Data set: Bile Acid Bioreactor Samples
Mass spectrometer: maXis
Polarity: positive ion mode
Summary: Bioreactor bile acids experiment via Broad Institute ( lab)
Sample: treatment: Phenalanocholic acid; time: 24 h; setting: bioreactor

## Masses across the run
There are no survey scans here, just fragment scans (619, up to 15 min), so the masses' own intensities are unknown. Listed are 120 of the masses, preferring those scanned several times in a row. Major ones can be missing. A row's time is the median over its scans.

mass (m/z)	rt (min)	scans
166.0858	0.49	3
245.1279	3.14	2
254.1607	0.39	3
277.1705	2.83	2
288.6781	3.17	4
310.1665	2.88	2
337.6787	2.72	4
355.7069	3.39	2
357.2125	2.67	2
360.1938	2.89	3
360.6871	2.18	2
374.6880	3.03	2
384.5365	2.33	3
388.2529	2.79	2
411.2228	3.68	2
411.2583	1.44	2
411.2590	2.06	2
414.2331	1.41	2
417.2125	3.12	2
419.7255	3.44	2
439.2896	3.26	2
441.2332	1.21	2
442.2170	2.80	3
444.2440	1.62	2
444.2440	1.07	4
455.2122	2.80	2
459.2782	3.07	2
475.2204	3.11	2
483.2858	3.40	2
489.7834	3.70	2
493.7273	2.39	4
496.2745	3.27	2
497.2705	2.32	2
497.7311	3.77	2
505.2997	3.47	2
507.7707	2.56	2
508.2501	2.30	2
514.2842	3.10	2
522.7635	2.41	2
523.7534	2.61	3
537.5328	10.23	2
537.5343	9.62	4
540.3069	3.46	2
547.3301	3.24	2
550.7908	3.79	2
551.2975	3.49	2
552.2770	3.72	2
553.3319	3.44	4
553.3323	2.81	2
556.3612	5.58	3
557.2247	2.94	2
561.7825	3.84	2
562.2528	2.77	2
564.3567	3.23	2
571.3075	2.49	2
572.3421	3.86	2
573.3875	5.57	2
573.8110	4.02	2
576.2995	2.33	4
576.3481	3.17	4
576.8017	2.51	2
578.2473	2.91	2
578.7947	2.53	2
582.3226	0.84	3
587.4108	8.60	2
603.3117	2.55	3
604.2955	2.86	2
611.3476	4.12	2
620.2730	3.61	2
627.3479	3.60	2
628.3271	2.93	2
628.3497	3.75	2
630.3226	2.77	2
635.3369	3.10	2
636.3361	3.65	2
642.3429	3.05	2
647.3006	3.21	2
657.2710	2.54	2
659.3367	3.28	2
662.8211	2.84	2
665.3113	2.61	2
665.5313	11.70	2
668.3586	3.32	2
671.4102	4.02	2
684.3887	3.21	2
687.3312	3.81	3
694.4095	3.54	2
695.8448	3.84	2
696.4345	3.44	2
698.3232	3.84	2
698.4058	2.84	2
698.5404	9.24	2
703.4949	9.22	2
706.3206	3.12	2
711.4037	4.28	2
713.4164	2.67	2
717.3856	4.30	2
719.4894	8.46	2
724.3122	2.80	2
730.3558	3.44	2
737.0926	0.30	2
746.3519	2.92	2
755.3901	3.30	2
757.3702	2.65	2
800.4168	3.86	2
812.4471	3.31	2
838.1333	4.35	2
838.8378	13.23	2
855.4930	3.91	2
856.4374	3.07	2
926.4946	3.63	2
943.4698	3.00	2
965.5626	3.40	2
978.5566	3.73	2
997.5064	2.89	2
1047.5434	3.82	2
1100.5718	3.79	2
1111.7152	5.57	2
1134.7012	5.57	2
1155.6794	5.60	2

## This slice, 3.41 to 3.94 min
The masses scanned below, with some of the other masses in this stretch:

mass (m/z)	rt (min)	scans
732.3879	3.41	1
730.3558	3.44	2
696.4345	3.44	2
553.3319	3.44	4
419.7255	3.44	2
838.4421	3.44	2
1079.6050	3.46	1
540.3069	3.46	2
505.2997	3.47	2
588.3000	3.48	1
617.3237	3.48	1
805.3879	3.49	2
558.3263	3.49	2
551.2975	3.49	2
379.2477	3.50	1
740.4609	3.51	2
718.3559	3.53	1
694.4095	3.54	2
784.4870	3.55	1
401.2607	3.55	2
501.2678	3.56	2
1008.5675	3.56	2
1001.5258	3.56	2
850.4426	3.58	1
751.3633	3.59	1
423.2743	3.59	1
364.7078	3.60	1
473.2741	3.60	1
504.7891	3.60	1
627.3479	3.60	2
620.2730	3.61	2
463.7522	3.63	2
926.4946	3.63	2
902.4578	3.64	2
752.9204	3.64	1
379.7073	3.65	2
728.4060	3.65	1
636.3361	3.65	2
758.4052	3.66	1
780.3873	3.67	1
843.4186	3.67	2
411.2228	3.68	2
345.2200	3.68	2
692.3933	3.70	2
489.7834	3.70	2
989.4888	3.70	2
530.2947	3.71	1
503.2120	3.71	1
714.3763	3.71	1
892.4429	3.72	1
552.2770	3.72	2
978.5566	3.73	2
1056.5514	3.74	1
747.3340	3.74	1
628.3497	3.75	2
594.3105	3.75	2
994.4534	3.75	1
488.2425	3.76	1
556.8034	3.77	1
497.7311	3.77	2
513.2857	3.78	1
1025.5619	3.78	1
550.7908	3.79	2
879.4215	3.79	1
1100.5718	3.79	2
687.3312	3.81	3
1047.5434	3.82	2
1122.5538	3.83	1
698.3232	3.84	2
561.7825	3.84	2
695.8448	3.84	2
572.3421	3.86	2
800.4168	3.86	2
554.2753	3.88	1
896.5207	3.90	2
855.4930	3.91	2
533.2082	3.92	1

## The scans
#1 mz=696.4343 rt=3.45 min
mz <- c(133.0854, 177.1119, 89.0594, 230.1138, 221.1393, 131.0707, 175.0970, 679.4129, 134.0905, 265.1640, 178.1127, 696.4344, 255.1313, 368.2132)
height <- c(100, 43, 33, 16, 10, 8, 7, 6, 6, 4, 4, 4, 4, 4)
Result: Likely HO-PEG15-OH, OCCOCCOCCOCCOCCOCCOCCOCCOCCOCCOCCOCCOCCOCCOCCO (C30H62O16, [M+NH4]+). (p = 0.72). Likely class: Organooxygen compounds.
Candidates for C30H62O16 [M+NH4]+, with the chance of each: HO-PEG15-OH, OCCOCCOCCOCCOCCOCCOCCOCCOCCOCCOCCOCCOCCOCCOCCO (0.72) | something else (0.28)
Assigned peaks: m/z 89.0594 C4H9O2+ | m/z 131.0707 C6H11O3+ | m/z 133.0854 C6H13O3+ | m/z 175.0970 C8H15O4+ | m/z 177.1119 C8H17O4+ | m/z 221.1393 C10H21O5+ | m/z 265.1640 C12H25O6+ | m/z 679.4129 C30H63O16+ | m/z 696.4344 precursor

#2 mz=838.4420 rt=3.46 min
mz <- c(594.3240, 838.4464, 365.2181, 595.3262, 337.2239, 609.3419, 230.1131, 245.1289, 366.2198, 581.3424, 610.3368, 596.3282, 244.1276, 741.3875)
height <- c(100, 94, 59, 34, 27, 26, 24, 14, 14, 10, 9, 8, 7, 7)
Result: [M+H]+ of C41H59N9O10; a weak lead is CCC(C)C(NC(=O)C1CCCN1C(=O)CNC(=O)C1CCCN1C(=O)C(Cc1ccccc1)NC(=O)C1CCCN1)C(=O)N1CCCC1C(=O)NC(CC(N)=O)C(=O)O or something close to it. (p = 0.51) Likely class: Peptidomimetics.

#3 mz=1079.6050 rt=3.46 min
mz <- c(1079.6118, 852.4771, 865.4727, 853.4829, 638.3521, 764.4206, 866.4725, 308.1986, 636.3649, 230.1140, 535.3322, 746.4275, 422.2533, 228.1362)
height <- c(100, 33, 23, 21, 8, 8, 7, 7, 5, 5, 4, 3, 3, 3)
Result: [M+H]+ of C49H82N12O15; a weak lead is CCC(C)C(NC(=O)C(N)CC(N)=O)C(=O)N1CCCC1C(=O)N1CCCC1C(=O)NC(CC(C)C)C(=O)NC(C(=O)NC(CCC(N)=O)C(=O)NC(C(=O)N1CCCC1C(=O)NC(C(=O)O)C(C)C)C(C)O)C(C)O or something close to it. (p = 0.52) Likely class: Polypeptides.

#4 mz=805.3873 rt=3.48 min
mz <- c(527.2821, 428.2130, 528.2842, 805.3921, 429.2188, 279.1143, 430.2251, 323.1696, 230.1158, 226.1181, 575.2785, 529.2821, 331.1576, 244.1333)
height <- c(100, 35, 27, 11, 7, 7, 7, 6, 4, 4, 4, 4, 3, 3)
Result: Likely formula C37H56N8O10S ([M+H]+, ion C37H57N8O10S+). (p = 0.82).
Candidates for C37H56N8O10S [M+H]+, with the chance of each: CSCCC(N)C(=O)NC(Cc1ccccc1)C(=O)N1CCCC1C(=O)N1CCCC1C(=O)NC(CCC(N)=O)C(=O)NC(CO)C(=O)NC(C(=O)O)C(C)C (in silico) (0.21) | something else (0.79)
Assigned peaks: m/z 226.1181 C10H16N3O3+ | m/z 805.3921 precursor

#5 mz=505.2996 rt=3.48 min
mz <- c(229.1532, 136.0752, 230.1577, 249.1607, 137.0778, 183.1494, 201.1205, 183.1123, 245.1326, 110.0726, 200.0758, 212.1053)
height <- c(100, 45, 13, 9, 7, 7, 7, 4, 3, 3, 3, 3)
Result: [M+H]+ of C26H40N4O6; a weak lead is CCC(C)C(NC(=O)C1CCCN1C(=O)C(NC(=O)C(N)Cc1ccc(O)cc1)C(C)CC)C(=O)O or something close to it. (p = 0.52).
Candidates for C26H40N4O6 [M+H]+, with the chance of each: CCC(C)C(NC(=O)C1CCCN1C(=O)C(NC(=O)C(N)Cc1ccc(O)cc1)C(C)CC)C(=O)O (0.38) | CCC(C)C(NC(=O)C1CCCN1C(=O)C(CC(C)C)NC(=O)C(N)Cc1ccc(O)cc1)C(=O)O (in silico) (0.03) | CCC(C)C(NC(=O)C(N)Cc1ccc(O)cc1)C(=O)N1CCCC1C(=O)NC(CC(C)C)C(=O)O (in silico) (0.03) | something else (0.56)
Assigned peaks: m/z 136.0752 C8H10NO+ | m/z 183.1123 C9H15N2O2+ | m/z 183.1494 C10H19N2O+ | m/z 229.1532 C11H21N2O3+

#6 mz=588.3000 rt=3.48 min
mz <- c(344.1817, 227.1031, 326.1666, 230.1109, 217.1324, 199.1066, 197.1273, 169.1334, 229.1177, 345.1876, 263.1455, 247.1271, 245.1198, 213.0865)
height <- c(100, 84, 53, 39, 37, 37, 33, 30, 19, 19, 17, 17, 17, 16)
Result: [M+H]+ of C29H41N5O8; a weak lead is CC(C)C(NC(=O)C1CCCN1)C(=O)NC(CCC(=O)O)C(=O)N1CCCC1C(=O)NC(Cc1ccccc1)C(=O)O or something close to it. (p = 0.51). Likely class: Polypeptides.
Assigned peaks: m/z 169.1334 C9H17N2O+ | m/z 197.1273 C10H17N2O2+ | m/z 199.1066 C9H15N2O3+ | m/z 213.0865 C9H13N2O4+ | m/z 217.1324 C13H17N2O+ | m/z 227.1031 C10H15N2O4+ | m/z 229.1177 C10H17N2O4+ | m/z 247.1271 C10H19N2O5+ | m/z 263.1455 C19H19O+ | m/z 326.1666 C10H24N5O7+

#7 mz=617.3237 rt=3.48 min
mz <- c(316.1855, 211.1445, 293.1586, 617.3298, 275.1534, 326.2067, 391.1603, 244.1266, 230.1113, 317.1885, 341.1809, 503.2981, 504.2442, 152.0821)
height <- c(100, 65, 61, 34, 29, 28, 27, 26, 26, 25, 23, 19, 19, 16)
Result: Likely formula C30H44N6O8 ([M+H]+, ion C30H45N6O8+). This scan alone may not settle the call. (p = 0.77).
Assigned peaks: m/z 152.0821 C7H10N3O+ | m/z 211.1445 C11H19N2O2+ | m/z 275.1534 C19H19N2+ | m/z 617.3298 precursor

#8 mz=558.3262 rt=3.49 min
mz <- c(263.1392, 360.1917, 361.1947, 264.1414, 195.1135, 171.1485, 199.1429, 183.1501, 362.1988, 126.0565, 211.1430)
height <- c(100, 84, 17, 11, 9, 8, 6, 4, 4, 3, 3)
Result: [M+H]+ of C29H43N5O6; probably CC(C)C(N)C(=O)NC(C(=O)N1CCCC1C(=O)N1CCCC1C(=O)NC(Cc1ccccc1)C(=O)O)C(C)C or a near isomer. (p = 0.77). Likely class: Polypeptides.
Assigned peaks: m/z 171.1485 C9H19N2O+ | m/z 183.1501 C10H19N2O+ | m/z 195.1135 C10H15N2O2+ | m/z 199.1429 C10H19N2O2+ | m/z 263.1392 C14H19N2O3+

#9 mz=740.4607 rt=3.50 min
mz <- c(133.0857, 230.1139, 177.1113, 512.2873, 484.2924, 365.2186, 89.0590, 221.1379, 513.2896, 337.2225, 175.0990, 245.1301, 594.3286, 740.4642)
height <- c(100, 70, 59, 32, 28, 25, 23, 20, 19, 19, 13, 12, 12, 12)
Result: Tentatively HO-PEG16-OH, OCCOCCOCCOCCOCCOCCOCCOCCOCCOCCOCCOCCOCCOCCOCCOCCO (C32H66O17, [M+NH4]+). (p = 0.64).
Candidates for C32H66O17 [M+NH4]+, with the chance of each: HO-PEG16-OH, OCCOCCOCCOCCOCCOCCOCCOCCOCCOCCOCCOCCOCCOCCOCCOCCO (0.64) | something else (0.36)
Assigned peaks: m/z 89.0590 C4H9O2+ | m/z 133.0857 C6H13O3+ | m/z 177.1113 C8H17O4+ | m/z 221.1379 C10H21O5+ | m/z 245.1301 C19H17+ | m/z 337.2225 C16H33O7+ | m/z 365.2186 C17H33O8+ | m/z 594.3286 C24H52NO15+ | m/z 740.4642 precursor

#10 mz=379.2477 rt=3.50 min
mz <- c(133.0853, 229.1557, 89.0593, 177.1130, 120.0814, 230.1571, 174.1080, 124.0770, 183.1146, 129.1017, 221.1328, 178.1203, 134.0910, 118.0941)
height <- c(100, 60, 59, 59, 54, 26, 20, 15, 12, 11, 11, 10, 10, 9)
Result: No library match. Formula: undetermined. Fragments with one fitting formula: 89.0593 C4H9O2+. Possible markers: 89.0593 (polyethylene glycol unit).

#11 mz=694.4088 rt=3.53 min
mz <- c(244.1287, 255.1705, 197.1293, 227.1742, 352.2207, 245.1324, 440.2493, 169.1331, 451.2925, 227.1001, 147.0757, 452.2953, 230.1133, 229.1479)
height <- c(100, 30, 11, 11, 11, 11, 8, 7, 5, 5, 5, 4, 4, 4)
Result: Likely formula C33H55N7O9 ([M+H]+, ion C33H56N7O9+). (p = 0.75).
Assigned peaks: m/z 147.0757 C5H11N2O3+ | m/z 169.1331 C9H17N2O+ | m/z 197.1293 C10H17N2O2+ | m/z 227.1742 C12H23N2O2+ | m/z 255.1705 C13H23N2O3+

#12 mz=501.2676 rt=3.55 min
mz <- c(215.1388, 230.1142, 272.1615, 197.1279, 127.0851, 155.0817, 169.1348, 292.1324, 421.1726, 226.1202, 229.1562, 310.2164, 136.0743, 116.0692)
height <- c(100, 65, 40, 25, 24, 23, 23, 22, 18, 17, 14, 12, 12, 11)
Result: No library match. Formula: undetermined. Fragments with one fitting formula: 116.0692 C5H10NO2+.

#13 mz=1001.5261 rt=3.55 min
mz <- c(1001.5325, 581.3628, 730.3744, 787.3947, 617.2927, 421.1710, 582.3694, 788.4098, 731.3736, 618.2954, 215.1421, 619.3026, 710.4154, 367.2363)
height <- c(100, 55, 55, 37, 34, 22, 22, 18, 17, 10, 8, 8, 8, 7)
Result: [M+H]+ of C47H72N10O14; a weak lead is CC(C)CC(NC(=O)C(NC(=O)C1CCCN1C(=O)C(CCC(=O)O)NC(=O)C(CCC(N)=O)NC(=O)C(N)Cc1ccc(O)cc1)C(C)C)C(=O)NCC(=O)N1CCCC1C(=O)NC(C(=O)O)C(C)C or something close to it. (p = 0.51).
Candidates for C47H72N10O14 [M+H]+, with the chance of each: CC(C)CC(NC(=O)C(NC(=O)C1CCCN1C(=O)C(CCC(=O)O)NC(=O)C(CCC(N)=O)NC(=O)C(N)Cc1ccc(O)cc1)C(C)C)C(=O)NCC(=O)N1CCCC1C(=O)NC(C(=O)O)C(C)C (0.43) | something else (0.57)
Assigned peaks: m/z 215.1421 C15H19O+ | m/z 1001.5325 precursor

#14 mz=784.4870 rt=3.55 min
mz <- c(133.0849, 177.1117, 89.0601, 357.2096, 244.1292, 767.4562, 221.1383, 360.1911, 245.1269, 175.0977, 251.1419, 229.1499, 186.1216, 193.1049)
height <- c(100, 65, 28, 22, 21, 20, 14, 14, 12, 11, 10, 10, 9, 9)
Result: Tentatively HO-PEG17-OH, OCCOCCOCCOCCOCCOCCOCCOCCOCCOCCOCCOCCOCCOCCOCCOCCOCCO (C34H70O18, [M+NH4]+). (p = 0.63).
Candidates for C34H70O18 [M+NH4]+, with the chance of each: HO-PEG17-OH, OCCOCCOCCOCCOCCOCCOCCOCCOCCOCCOCCOCCOCCOCCOCCOCCOCCO (0.63) | something else (0.37)
Assigned peaks: m/z 89.0601 C4H9O2+ | m/z 133.0849 C6H13O3+ | m/z 175.0977 C8H15O4+ | m/z 177.1117 C8H17O4+ | m/z 193.1049 C8H17O5+ | m/z 221.1383 C10H21O5+ | m/z 251.1419 C18H19O+ | m/z 767.4562 C34H71O18+

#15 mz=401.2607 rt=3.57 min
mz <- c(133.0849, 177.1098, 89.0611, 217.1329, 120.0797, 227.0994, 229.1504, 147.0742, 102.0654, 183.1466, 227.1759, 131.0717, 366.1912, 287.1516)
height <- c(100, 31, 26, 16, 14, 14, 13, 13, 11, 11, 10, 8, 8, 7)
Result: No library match. Formula: undetermined. Fragments with one fitting formula: 89.0611 C4H9O2+. Possible markers: 89.0611 (polyethylene glycol unit).

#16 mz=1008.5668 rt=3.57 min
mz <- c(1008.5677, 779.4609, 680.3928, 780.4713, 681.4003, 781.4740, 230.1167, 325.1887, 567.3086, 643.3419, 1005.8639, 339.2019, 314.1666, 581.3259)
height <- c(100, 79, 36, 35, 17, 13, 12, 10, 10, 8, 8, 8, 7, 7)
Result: [M+H]+ of C46H77N11O14; a weak lead is CCC(C)C(NC(=O)C(CCC(=O)O)NC(=O)C(CC(C)C)NC(=O)C(CCC(N)=O)NC(=O)C1CCCN1C(=O)C(N)C(C)C)C(=O)NC(C(=O)N1CCCC1C(=O)NC(CC(N)=O)C(=O)O)C(C)C or something close to it. This scan alone may not settle the call. (p = 0.52).
Candidates for C46H77N11O14 [M+H]+, with the chance of each: CCC(C)C(NC(=O)C(CCC(=O)O)NC(=O)C(CC(C)C)NC(=O)C(CCC(N)=O)NC(=O)C1CCCN1C(=O)C(N)C(C)C)C(=O)NC(C(=O)N1CCCC1C(=O)NC(CC(N)=O)C(=O)O)C(C)C (0.33) | something else (0.67)

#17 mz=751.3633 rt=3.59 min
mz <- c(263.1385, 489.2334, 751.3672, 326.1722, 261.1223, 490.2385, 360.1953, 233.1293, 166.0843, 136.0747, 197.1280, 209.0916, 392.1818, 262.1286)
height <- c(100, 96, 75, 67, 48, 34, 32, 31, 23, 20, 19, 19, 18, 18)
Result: [M+H]+ of C38H50N6O10; probably CC(C)C(NC(=O)C1CCCN1C(=O)C(N)Cc1ccc(O)cc1)C(=O)NC(CCC(=O)O)C(=O)N1CCCC1C(=O)NC(Cc1ccccc1)C(=O)O or a near isomer. (p = 0.76). Likely class: Carboxylic acids and derivatives.
Assigned peaks: m/z 136.0747 C8H10NO+ | m/z 197.1280 C10H17N2O2+ | m/z 209.0916 C10H13N2O3+ | m/z 233.1293 C13H17N2O2+ | m/z 263.1385 C14H19N2O3+ | m/z 751.3672 precursor

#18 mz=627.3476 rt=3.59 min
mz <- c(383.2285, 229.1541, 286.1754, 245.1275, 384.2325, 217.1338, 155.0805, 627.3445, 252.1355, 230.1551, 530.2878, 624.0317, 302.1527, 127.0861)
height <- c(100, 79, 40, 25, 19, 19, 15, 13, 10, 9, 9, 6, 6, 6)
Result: [M+H]+ of C32H46N6O7; a weak lead is Isoleucine, L-prolyl-phenylalanyl-prolylglycyl-prolyl-, CCC(C)C(NC(=O)C1CCCN1C(=O)CNC(=O)C1CCCN1C(=O)C(Cc1ccccc1)NC(=O)C1CCCN1)C(=O)O or something close to it. (p = 0.70). Likely class: Polypeptides.
Assigned peaks: m/z 127.0861 C6H11N2O+ | m/z 155.0805 C7H11N2O2+ | m/z 217.1338 C13H17N2O+ | m/z 229.1541 C11H21N2O3+ | m/z 245.1275 C14H17N2O2+ | m/z 530.2878 C28H40N3O7+ | m/z 627.3445 precursor

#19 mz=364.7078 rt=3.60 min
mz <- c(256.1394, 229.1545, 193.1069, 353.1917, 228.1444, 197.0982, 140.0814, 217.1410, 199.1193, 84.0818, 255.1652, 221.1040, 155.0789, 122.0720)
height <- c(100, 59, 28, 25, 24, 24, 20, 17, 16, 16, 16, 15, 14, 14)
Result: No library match. Formula: undetermined. Fragments with one fitting formula: 84.0818 C5H10N+. Possible markers: 84.0818 (lysine or pipecolate immonium).

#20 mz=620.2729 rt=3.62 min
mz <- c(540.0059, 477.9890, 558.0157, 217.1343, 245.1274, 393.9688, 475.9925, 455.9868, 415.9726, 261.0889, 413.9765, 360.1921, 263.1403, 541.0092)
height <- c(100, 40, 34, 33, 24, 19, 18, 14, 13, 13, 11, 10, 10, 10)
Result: Likely formula C29H41N5O8S ([M+H]+, ion C29H42N5O8S+). Much of the strong signal is not assigned to this ion.

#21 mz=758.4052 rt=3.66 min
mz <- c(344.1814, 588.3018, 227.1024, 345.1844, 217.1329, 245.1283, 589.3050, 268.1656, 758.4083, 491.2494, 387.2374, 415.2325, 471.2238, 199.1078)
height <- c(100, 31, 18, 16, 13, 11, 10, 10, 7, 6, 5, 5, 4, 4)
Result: Likely formula C37H55N7O10 ([M+H]+, ion C37H56N7O10+). (p = 0.88). Likely class: Carboxylic acids and derivatives.
Candidates for C37H55N7O10 [M+H]+, with the chance of each: CC(NC(=O)C(N)C(C)C)C(=O)N1CCCC1C(=O)NC(Cc1ccccc1)C(=O)N1CCCC1C(=O)NC(CCC(=O)O)C(=O)NC(C(=O)O)C(C)C (in silico) (0.22) | something else (0.78)
Assigned peaks: m/z 217.1329 C13H17N2O+ | m/z 245.1283 C14H17N2O2+ | m/z 268.1656 C13H22N3O3+ | m/z 758.4083 precursor

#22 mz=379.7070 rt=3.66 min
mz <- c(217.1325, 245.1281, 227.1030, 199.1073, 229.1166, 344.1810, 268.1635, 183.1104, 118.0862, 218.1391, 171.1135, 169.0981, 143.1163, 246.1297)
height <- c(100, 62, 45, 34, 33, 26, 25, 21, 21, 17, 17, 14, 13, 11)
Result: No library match. Formula: undetermined. Fragments with one fitting formula: 118.0862 C5H12NO2+.

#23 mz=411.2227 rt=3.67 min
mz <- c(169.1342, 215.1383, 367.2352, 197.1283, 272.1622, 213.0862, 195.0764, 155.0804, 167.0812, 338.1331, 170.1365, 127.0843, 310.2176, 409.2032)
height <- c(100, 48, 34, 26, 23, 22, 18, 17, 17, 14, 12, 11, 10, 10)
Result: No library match. Formula: undetermined. Mass differences fit CO2 to 367.2352.

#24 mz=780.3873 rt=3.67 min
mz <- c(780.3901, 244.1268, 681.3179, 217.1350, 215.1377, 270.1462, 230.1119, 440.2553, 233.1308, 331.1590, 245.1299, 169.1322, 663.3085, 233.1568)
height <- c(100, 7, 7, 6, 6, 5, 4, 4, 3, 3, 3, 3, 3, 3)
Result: Comes out with scan 21, and together they fit one molecule, C37H55N7O10, as [M+H]+ there and [M+Na]+ here. The ion is then C37H55N7NaO10+.
Assigned peaks: m/z 217.1350 C13H17N2O+ | m/z 780.3901 precursor

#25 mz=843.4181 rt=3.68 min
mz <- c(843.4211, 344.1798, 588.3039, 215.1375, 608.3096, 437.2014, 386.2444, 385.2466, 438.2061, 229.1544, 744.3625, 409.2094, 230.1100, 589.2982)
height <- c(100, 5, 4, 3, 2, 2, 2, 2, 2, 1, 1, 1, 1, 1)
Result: Likely formula C38H60N8O12 ([M+Na]+, ion C38H60N8NaO12+). Another ion of the same compound would help confirm this. (p = 0.85)

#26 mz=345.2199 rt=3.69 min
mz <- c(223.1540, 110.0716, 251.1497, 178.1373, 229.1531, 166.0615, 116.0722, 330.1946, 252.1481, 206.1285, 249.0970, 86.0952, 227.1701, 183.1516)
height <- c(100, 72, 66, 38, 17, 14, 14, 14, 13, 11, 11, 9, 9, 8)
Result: Probably not a sample metabolite as such: magnesium adduct ion, MgC13H34N2O5Na+. (p = 0.51)

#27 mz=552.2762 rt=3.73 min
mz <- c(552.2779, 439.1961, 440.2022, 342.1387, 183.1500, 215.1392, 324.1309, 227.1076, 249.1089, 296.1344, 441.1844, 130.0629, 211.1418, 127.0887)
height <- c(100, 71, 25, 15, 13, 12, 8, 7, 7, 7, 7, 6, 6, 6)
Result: Likely formula C27H39N5O6 ([M+Na]+, ion C27H39N5NaO6+). This scan alone may not settle the call. (p = 0.85).
Candidates for C27H39N5O6 [M+Na]+, with the chance of each: CCC(C)C(NC(=O)C1CCCN1C(=O)C(Cc1ccccc1)NC(=O)C1CCCN1C(=O)CN)C(=O)O (0.39) | CC(C)CC(NC(=O)C1CCCN1C(=O)C(Cc1ccccc1)NC(=O)C1CCCN1C(=O)CN)C(=O)O (0.09) | something else (0.52)
Assigned peaks: m/z 183.1500 C10H19N2O+ | m/z 227.1076 C15H15O2+ | m/z 552.2779 precursor

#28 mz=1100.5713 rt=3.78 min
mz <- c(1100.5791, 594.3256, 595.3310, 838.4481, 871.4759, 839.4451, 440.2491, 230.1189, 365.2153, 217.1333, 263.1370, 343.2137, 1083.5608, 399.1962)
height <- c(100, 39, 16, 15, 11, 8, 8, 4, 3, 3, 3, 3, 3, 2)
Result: The ion is C55H78N11O13+. This scan alone may not settle the call.

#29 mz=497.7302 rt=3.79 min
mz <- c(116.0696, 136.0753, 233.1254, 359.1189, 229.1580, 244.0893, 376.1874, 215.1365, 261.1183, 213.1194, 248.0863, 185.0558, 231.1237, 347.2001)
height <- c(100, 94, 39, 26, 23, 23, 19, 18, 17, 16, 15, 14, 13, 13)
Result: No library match. Formula: undetermined. Fragments with one fitting formula: 116.0696 C5H10NO2+.

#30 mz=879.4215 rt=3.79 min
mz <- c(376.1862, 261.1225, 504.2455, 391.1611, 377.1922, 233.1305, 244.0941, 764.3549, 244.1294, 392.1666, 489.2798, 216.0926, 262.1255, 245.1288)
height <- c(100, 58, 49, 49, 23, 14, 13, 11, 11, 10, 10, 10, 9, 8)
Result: Likely formula C43H58N8O12 ([M+H]+, ion C43H59N8O12+). (p = 0.89)

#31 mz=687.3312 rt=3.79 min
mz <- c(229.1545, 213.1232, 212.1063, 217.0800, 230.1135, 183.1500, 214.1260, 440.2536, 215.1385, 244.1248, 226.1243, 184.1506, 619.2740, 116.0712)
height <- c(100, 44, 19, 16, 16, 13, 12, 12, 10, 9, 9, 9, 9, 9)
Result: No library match. Formula: undetermined. Fragments with one fitting formula: 116.0712 C5H10NO2+.

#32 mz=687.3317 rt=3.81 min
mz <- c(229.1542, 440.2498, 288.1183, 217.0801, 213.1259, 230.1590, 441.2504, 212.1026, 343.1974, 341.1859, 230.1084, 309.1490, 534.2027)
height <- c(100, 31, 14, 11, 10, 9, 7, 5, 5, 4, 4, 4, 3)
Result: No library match. Formula: undetermined.

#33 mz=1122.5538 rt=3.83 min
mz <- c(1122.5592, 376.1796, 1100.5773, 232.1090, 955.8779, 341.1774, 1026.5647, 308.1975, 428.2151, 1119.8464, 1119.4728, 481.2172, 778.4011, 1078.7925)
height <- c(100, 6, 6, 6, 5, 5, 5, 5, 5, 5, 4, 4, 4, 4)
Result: [M+Na]+ of C55H77N11O13; a weak lead is CCC(C)C(NC(=O)C1CCCN1C(=O)CNC(=O)C1CCCN1C(=O)C(Cc1ccccc1)NC(=O)C1CCCN1C(=O)C(Cc1ccc(O)cc1)NC(=O)C(N)C(C)C)C(=O)N1CCCC1C(=O)NC(CC(N)=O)C(=O)O or something close to it. (p = 0.54) Likely class: Carboxylic acids and derivatives. Another ion of the same compound would help confirm this.

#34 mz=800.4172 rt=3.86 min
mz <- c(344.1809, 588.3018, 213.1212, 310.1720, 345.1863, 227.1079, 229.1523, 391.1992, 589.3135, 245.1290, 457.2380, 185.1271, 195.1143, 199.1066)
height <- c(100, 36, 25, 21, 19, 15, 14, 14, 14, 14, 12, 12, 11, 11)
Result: Likely formula C39H57N7O11 ([M+H]+, ion C39H58N7O11+). (p = 0.86). Likely class: Carboxylic acids and derivatives. This scan alone may not settle the call.
Assigned peaks: m/z 195.1143 C10H15N2O2+ | m/z 199.1066 C9H15N2O3+ | m/z 229.1523 C11H21N2O3+ | m/z 245.1290 C14H17N2O2+ | m/z 310.1720 C10H24N5O6+

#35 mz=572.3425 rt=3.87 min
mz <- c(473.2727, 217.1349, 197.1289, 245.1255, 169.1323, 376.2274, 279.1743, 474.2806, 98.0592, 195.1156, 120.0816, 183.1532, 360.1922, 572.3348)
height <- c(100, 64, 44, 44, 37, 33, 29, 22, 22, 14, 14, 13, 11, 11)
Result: [M+H]+ of C30H45N5O6; a weak lead is CC(C)CC(NC(=O)C(Cc1ccccc1)NC(=O)C1CCCN1C(=O)C1CCCN1C(=O)C(N)C(C)C)C(=O)O or something close to it. (p = 0.52). Likely class: Polypeptides.
Candidates for C30H45N5O6 [M+H]+, with the chance of each: CC(C)CC(NC(=O)C(Cc1ccccc1)NC(=O)C1CCCN1C(=O)C1CCCN1C(=O)C(N)C(C)C)C(=O)O (0.30) | CCC(C)C(NC(=O)C(Cc1ccccc1)NC(=O)C1CCCN1C(=O)C1CCCN1C(=O)C(N)C(C)C)C(=O)O (in silico) (0.03) | something else (0.67)
Assigned peaks: m/z 98.0592 C5H8NO+ | m/z 120.0816 C8H10N+ | m/z 195.1156 C15H15+ | m/z 197.1289 C10H17N2O2+ | m/z 217.1349 C13H17N2O+ | m/z 279.1743 C20H23O+ | m/z 360.1922 C19H26N3O4+ | m/z 376.2274 C25H30NO2+ | m/z 473.2727 C25H37N4O5+

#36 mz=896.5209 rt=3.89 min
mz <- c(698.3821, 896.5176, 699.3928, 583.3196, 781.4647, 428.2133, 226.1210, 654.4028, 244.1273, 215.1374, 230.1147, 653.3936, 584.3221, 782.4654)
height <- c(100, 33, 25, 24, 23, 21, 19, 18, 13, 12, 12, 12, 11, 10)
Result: Best ion formula, uncertain: C45H70N9O10+. (p = 0.56)

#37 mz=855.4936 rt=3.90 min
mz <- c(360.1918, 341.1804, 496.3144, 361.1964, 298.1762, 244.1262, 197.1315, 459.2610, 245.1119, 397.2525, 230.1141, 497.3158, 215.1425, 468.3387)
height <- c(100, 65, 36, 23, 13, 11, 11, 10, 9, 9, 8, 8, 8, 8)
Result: Best ion formula, uncertain: C43H67N8O10+. This scan alone may not settle the call. (p = 0.74).
Assigned peaks: m/z 197.1315 C15H17+ | m/z 215.1425 C15H19O+

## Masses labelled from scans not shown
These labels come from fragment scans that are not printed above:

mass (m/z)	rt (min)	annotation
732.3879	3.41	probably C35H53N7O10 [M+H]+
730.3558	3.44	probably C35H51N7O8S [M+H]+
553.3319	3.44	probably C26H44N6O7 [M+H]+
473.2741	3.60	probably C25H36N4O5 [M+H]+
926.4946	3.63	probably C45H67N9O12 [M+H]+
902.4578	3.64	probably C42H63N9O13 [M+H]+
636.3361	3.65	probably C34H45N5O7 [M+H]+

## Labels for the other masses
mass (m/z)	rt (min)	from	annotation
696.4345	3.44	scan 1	likely HO-PEG15-OH, C30H62O16 [M+NH4]+, usually a lab contaminant
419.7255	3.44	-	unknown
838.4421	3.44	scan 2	tentatively CCC(C)C(NC(=O)C1CCCN1C(=O)CNC(=O)C1CCCN1C(=O)C(Cc1ccccc1)NC(=O)C1CCCN1)C(=O)N1CCCC1C(=O)NC(CC(N)=O)C(=O)O or an isomer, C41H59N9O10 [M+H]+
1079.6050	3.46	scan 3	tentatively CCC(C)C(NC(=O)C(N)CC(N)=O)C(=O)N1CCCC1C(=O)N1CCCC1C(=O)NC(CC(C)C)C(=O)NC(C(=O)NC(CCC(N)=O)C(=O)NC(C(=O)N1CCCC1C(=O)NC(C(=O)O)C(C)C)C(C)O)C(C)O or an isomer, C49H82N12O15 [M+H]+
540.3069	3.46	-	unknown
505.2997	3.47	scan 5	tentatively CCC(C)C(NC(=O)C1CCCN1C(=O)C(NC(=O)C(N)Cc1ccc(O)cc1)C(C)CC)C(=O)O or an isomer, C26H40N4O6 [M+H]+
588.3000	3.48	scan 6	tentatively CC(C)C(NC(=O)C1CCCN1)C(=O)NC(CCC(=O)O)C(=O)N1CCCC1C(=O)NC(Cc1ccccc1)C(=O)O or an isomer, C29H41N5O8 [M+H]+
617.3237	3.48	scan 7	probably C30H44N6O8 [M+H]+
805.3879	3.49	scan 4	probably C37H56N8O10S [M+H]+
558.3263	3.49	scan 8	likely CC(C)C(N)C(=O)NC(C(=O)N1CCCC1C(=O)N1CCCC1C(=O)NC(Cc1ccccc1)C(=O)O)C(C)C or an isomer, C29H43N5O6 [M+H]+
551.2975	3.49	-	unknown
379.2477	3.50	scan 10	unknown
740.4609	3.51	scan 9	tentatively HO-PEG16-OH, C32H66O17 [M+NH4]+, usually a lab contaminant
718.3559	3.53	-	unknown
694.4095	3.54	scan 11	probably C33H55N7O9 [M+H]+
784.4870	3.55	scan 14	tentatively HO-PEG17-OH, C34H70O18 [M+NH4]+, usually a lab contaminant
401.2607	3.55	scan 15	unknown
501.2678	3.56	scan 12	unknown
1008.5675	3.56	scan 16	tentatively CCC(C)C(NC(=O)C(CCC(=O)O)NC(=O)C(CC(C)C)NC(=O)C(CCC(N)=O)NC(=O)C1CCCN1C(=O)C(N)C(C)C)C(=O)NC(C(=O)N1CCCC1C(=O)NC(CC(N)=O)C(=O)O)C(C)C or an isomer, C46H77N11O14 [M+H]+
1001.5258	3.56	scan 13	tentatively CC(C)CC(NC(=O)C(NC(=O)C1CCCN1C(=O)C(CCC(=O)O)NC(=O)C(CCC(N)=O)NC(=O)C(N)Cc1ccc(O)cc1)C(C)C)C(=O)NCC(=O)N1CCCC1C(=O)NC(C(=O)O)C(C)C or an isomer, C47H72N10O14 [M+H]+
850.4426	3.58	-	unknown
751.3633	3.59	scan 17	likely CC(C)C(NC(=O)C1CCCN1C(=O)C(N)Cc1ccc(O)cc1)C(=O)NC(CCC(=O)O)C(=O)N1CCCC1C(=O)NC(Cc1ccccc1)C(=O)O or an isomer, C38H50N6O10 [M+H]+
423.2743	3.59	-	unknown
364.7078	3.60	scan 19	unknown
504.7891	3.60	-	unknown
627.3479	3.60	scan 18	tentatively Isoleucine, L-prolyl-phenylalanyl-prolylglycyl-prolyl- or an isomer, C32H46N6O7 [M+H]+
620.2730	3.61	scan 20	probably C29H41N5O8S [M+H]+ (the spectrum may be mixed)
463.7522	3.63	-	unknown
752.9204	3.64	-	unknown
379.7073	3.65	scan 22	unknown
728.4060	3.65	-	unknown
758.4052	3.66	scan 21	probably C37H55N7O10 [M+H]+
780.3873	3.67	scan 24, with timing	probably [M+Na]+ of the molecule that gives 758.4052 (C37H55N7O10)
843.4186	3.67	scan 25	probably C38H60N8O12 [M+Na]+
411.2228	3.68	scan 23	unknown
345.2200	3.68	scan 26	probably a magnesium adduct ion
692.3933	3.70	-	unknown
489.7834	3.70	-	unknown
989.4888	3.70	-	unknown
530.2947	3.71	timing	probably [M+H]+ of the molecule that gives 552.2770 (C27H39N5O6)
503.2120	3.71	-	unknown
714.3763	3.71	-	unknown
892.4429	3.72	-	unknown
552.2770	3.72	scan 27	probably C27H39N5O6 [M+Na]+
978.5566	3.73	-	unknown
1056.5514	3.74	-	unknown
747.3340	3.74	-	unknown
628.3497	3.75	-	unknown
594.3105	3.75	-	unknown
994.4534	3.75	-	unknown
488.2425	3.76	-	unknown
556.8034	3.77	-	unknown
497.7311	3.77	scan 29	unknown
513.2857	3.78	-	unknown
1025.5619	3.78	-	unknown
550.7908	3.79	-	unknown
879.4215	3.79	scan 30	probably C43H58N8O12 [M+H]+
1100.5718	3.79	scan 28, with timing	probably [M+H]+ of the molecule that gives 1122.5538 (C55H77N11O13)
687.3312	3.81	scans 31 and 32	unknown
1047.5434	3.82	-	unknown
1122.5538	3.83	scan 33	tentatively CCC(C)C(NC(=O)C1CCCN1C(=O)CNC(=O)C1CCCN1C(=O)C(Cc1ccccc1)NC(=O)C1CCCN1C(=O)C(Cc1ccc(O)cc1)NC(=O)C(N)C(C)C)C(=O)N1CCCC1C(=O)NC(CC(N)=O)C(=O)O or an isomer, C55H77N11O13 [M+Na]+
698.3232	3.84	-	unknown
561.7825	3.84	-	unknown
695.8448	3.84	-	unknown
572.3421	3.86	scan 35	tentatively CC(C)CC(NC(=O)C(Cc1ccccc1)NC(=O)C1CCCN1C(=O)C1CCCN1C(=O)C(N)C(C)C)C(=O)O or an isomer, C30H45N5O6 [M+H]+
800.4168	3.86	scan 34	probably C39H57N7O11 [M+H]+
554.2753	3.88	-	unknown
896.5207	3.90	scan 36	tentatively C45H70N9O10+
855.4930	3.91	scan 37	tentatively C43H67N8O10+
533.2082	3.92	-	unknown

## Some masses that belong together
- At 3.66 min, 2 masses probably come from one molecule, C37H55N7O10: 758.4052 [M+H]+ and 780.3873 [M+Na]+.
- At 3.72 min, 2 masses probably come from one molecule, C27H39N5O6: 552.2770 [M+Na]+ and 530.2947 [M+H]+.
- At 3.83 min, 2 masses probably come from one molecule, tentatively CCC(C)C(NC(=O)C1CCCN1C(=O)CNC(=O)C1CCCN1C(=O)C(Cc1ccccc1)NC(=O)C1CCCN1C(=O)C(Cc1ccc(O)cc1)NC(=O)C(N)C(C)C)C(=O)N1CCCC1C(=O)NC(CC(N)=O)C(=O)O or an isomer (C55H77N11O13): 1122.5538 [M+Na]+ and 1100.5718 [M+H]+.